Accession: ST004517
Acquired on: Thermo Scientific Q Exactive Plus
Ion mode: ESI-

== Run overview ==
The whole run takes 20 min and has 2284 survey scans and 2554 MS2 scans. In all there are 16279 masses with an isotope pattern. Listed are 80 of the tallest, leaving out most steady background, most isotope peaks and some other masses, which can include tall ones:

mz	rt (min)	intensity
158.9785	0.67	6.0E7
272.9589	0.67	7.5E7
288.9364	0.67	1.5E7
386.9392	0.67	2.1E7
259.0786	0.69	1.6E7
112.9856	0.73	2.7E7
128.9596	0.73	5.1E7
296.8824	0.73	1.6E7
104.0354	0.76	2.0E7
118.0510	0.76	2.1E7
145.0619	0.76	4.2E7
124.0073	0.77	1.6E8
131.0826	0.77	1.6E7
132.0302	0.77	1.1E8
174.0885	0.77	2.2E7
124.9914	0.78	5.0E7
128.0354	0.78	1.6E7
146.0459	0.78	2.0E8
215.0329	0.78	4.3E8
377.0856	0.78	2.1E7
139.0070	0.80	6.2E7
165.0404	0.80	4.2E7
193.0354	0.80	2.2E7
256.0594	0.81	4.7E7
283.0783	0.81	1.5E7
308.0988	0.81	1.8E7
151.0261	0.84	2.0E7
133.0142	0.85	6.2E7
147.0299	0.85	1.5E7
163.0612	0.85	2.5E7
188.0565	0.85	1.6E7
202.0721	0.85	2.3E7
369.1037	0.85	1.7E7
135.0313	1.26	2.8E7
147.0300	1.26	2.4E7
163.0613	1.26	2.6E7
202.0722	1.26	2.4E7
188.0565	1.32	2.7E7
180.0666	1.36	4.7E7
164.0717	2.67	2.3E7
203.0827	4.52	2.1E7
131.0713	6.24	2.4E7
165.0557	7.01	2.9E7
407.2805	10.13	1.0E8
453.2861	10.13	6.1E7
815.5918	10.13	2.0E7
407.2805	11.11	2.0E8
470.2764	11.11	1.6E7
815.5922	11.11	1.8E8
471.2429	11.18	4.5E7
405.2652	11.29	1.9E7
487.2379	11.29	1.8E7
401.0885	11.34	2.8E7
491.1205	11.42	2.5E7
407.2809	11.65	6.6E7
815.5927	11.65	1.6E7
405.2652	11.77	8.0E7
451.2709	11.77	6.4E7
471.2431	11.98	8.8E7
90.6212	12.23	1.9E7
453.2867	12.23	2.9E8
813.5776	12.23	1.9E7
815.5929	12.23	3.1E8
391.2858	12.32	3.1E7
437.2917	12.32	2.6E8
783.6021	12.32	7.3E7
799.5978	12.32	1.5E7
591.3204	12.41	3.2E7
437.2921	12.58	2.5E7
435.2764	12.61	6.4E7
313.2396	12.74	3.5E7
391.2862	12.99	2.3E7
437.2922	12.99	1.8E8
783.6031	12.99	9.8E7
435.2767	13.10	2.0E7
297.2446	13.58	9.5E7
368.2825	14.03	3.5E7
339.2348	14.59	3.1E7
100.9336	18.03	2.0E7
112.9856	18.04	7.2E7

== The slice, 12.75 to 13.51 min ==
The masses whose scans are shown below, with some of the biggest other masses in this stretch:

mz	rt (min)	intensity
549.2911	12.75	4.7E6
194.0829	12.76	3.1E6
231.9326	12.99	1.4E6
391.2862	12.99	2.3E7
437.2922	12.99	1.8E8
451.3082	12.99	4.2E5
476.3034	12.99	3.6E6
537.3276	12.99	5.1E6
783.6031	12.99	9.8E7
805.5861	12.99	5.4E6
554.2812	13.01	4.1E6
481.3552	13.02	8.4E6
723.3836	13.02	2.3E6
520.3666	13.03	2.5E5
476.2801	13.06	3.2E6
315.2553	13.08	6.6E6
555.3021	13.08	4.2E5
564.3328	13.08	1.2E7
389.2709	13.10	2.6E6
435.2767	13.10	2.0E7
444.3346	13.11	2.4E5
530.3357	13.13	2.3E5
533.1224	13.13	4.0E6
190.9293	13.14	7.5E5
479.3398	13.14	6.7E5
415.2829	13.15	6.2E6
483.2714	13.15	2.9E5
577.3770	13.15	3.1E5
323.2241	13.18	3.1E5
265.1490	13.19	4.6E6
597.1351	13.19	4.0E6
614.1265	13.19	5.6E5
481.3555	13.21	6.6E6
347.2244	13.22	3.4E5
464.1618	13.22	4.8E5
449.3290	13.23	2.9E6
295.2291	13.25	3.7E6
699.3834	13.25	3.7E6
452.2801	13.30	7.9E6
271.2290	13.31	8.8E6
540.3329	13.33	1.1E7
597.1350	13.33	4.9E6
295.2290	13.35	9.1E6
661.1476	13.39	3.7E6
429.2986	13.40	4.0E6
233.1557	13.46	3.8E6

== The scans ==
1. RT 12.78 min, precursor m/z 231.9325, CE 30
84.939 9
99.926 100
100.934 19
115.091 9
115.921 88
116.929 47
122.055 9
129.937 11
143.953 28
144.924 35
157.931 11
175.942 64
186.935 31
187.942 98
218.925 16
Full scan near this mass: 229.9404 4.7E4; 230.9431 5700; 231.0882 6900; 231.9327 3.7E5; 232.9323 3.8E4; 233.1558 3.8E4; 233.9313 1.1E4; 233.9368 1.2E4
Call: Likely inorganic or metal-containing ion.

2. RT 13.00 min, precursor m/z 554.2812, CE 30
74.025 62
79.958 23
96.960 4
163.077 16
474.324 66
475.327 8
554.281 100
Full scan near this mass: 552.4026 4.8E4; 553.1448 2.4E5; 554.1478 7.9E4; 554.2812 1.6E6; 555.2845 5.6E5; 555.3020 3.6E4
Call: Precursor loses SO3 to 474.324.

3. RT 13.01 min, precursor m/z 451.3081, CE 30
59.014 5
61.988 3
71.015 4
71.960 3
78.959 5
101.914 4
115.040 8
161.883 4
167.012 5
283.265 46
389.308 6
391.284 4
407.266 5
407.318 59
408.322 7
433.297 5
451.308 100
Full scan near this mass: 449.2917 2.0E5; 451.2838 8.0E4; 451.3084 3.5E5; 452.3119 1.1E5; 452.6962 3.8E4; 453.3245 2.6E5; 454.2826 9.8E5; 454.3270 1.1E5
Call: Precursor loses CO2 to 407.318. Formula candidates: C25H44N2O3P- 0.08.

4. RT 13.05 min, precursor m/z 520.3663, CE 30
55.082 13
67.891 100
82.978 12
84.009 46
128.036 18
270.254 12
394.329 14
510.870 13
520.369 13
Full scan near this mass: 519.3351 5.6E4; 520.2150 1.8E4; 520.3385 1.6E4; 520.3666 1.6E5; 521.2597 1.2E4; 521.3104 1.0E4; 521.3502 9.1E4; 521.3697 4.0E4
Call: Unknown.

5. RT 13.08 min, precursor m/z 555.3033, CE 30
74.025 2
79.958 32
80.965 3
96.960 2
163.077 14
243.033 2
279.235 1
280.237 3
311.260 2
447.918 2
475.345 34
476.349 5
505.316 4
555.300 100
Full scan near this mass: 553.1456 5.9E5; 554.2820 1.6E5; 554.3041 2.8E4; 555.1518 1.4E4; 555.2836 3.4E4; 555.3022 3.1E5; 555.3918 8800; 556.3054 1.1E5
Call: Likely formula C29H48O8S ([M-H]-, ion C29H47O8S-). Class: Prenol lipids.
Annotated peaks:
  m/z 80.965 HO3S-
  m/z 96.960 HO4S-
  m/z 163.077 C10H11O2-
  m/z 243.033 C10H11O5S-
  m/z 311.260 C19H35O3-
  m/z 475.345 C29H47O5- (loss of SO3)
  m/z 505.316 C29H45O7- (loss of H2OS)
  m/z 555.300 C29H47O8S- precursor

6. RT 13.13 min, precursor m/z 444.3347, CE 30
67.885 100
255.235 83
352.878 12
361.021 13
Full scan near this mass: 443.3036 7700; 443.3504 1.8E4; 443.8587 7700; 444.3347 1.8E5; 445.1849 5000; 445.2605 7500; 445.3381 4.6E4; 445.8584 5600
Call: Composition C24H46NO6-; not identified further. A better scan would help confirm this. Some main peaks are unassigned, so the spectrum may be mixed.

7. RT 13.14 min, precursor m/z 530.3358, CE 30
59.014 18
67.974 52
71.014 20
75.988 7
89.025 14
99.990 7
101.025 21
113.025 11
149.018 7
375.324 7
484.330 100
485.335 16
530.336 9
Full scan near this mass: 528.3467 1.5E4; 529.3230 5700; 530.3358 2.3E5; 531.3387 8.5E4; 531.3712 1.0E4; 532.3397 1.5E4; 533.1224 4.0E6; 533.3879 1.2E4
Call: Precursor loses CH2O2 to 484.330.

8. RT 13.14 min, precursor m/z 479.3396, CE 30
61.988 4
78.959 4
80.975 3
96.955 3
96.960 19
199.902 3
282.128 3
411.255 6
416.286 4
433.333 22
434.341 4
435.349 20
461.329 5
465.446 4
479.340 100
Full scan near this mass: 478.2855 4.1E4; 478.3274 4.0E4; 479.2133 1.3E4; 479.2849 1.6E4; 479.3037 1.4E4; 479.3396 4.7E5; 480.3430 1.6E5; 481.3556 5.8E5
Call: Best ion formula, uncertain: C28H47O6-.

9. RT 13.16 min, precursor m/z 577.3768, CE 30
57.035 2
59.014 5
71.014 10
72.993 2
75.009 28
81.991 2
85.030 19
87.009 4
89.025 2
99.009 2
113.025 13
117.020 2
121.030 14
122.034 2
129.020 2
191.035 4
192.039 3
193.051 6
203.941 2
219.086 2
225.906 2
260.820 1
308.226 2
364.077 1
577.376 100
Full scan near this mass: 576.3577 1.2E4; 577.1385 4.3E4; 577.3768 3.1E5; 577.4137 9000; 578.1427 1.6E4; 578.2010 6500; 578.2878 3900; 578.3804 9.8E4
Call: Likely formula C33H54O8 ([M-H]-, ion C33H53O8-).
Annotated peaks:
  m/z 57.035 C3H5O-
  m/z 59.014 C2H3O2-
  m/z 71.014 C3H3O2-
  m/z 72.993 C2HO3-
  m/z 75.009 C2H3O3-
  m/z 85.030 C4H5O2-
  m/z 87.009 C3H3O3-
  m/z 89.025 C3H5O3-
  m/z 99.009 C4H3O3-
  m/z 113.025 C5H5O3-
  m/z 117.020 C4H5O4-
  m/z 121.030 C7H5O2-
  m/z 129.020 C5H5O4-
  m/z 191.035 C10H7O4-
  m/z 193.051 C10H9O4-
  m/z 219.086 C9H15O6-
  m/z 577.376 C33H53O8- precursor

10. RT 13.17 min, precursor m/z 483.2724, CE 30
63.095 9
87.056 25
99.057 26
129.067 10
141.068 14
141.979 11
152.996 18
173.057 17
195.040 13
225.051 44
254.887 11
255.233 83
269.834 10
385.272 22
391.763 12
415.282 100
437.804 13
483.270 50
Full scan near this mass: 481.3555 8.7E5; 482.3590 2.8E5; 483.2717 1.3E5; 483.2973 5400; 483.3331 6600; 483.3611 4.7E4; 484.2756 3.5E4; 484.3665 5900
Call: No confident match or formula.

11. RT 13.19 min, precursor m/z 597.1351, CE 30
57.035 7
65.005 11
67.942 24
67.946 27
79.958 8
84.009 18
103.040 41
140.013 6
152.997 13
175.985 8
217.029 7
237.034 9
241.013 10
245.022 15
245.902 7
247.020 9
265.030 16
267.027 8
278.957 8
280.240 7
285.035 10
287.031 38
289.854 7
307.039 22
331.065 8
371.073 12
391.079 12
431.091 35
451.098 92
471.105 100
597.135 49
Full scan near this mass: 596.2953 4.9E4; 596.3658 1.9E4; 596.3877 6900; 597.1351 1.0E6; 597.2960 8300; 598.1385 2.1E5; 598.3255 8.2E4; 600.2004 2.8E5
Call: Not annotated.

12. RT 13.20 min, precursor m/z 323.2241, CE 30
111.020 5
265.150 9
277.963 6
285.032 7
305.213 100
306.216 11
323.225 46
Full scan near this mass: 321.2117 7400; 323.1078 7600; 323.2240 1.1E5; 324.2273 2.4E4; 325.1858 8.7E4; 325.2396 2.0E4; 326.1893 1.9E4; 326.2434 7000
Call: Likely formula C19H32O4 ([M-H]-, ion C19H31O4-). A better scan would help confirm this.
Chance of each structure for C19H32O4 [M-H]-:
  Protolichesterinic acid, C=C1C(=O)OC(CCCCCCCCCCCCC)C1C(=O)O 13%
  4-hydroxy-6-(14-hydroxytetradecyl)-pyran-2-one, O=c1cc(O)cc(CCCCCCCCCCCCCCO)o1 7%
  none of these 80%
Annotated peaks:
  m/z 305.213 C19H29O3- (loss of H2O)
  m/z 323.225 C19H31O4- precursor

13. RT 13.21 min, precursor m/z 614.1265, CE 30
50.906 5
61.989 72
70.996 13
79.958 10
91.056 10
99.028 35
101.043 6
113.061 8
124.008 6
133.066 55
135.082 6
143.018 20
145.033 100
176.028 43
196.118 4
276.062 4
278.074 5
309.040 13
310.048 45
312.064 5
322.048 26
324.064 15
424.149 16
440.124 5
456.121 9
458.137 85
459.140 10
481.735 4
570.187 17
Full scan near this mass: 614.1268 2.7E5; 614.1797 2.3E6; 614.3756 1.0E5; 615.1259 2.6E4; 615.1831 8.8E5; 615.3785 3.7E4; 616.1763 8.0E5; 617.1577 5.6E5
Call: Formula candidates: C17H33N3O17PS- 0.21. The spectrum may be mixed.

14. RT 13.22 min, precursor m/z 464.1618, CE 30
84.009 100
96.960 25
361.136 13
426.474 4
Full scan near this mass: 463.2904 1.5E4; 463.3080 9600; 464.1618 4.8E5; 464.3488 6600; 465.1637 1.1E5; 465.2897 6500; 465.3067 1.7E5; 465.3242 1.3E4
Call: No confident match or formula.

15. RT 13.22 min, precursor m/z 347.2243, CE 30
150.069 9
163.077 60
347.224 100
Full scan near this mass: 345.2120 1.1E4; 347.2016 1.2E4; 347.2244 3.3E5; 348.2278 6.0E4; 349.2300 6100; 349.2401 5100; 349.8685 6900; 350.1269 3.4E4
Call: Tentatively 7'-Carboxy-alpha-chromanol, Cc1c(C)c2c(c(C)c1O)CCC(C)(CCCC(C)CCC(=O)O)O2 (C21H32O4, [M-H]-). Class: Benzopyrans. A better scan would help confirm this.
Chance of each structure for C21H32O4 [M-H]-:
  7'-Carboxy-alpha-chromanol, Cc1c(C)c2c(c(C)c1O)CCC(C)(CCCC(C)CCC(=O)O)O2 59%
  none of these 41%
Annotated peaks:
  m/z 150.069 C9H10O2-•
  m/z 163.077 C10H11O2-
  m/z 347.224 C21H31O4- precursor

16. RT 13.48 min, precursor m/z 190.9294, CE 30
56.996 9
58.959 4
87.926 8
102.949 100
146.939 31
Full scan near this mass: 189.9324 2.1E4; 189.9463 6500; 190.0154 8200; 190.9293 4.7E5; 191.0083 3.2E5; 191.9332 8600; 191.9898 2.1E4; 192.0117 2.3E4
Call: Likely inorganic or metal-containing ion.

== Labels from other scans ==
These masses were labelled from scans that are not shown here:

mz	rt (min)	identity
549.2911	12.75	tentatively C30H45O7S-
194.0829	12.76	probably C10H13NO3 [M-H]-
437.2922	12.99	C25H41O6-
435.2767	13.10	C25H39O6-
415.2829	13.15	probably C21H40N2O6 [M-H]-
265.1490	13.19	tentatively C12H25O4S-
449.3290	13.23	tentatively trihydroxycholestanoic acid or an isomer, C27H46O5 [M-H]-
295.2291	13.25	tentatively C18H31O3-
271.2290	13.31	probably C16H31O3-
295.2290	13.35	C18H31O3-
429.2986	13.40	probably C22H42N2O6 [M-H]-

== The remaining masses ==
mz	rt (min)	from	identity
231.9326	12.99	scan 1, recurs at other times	probably an inorganic or metal-containing ion (perhaps background, or a peak's tail)
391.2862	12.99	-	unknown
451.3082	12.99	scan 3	unknown
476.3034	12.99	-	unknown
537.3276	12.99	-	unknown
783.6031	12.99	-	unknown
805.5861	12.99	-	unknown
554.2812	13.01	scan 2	unknown
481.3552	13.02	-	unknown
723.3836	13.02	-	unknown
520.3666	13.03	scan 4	unknown
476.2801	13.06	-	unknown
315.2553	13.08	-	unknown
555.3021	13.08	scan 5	probably C29H48O8S [M-H]-
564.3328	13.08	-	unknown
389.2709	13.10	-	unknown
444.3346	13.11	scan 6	probably C24H46NO6- (the spectrum may be mixed)
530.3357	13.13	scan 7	unknown
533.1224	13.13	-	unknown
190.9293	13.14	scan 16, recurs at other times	probably an inorganic or metal-containing ion (perhaps background, or a peak's tail)
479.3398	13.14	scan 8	tentatively C28H47O6-
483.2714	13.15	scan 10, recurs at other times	unknown (perhaps background, or a peak's tail)
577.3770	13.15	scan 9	probably C33H54O8 [M-H]-
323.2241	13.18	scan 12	probably C19H32O4 [M-H]-
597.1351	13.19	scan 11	unknown
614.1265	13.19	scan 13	unknown
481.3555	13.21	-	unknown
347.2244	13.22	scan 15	tentatively 7'-Carboxy-alpha-chromanol, C21H32O4 [M-H]-
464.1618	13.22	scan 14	unknown
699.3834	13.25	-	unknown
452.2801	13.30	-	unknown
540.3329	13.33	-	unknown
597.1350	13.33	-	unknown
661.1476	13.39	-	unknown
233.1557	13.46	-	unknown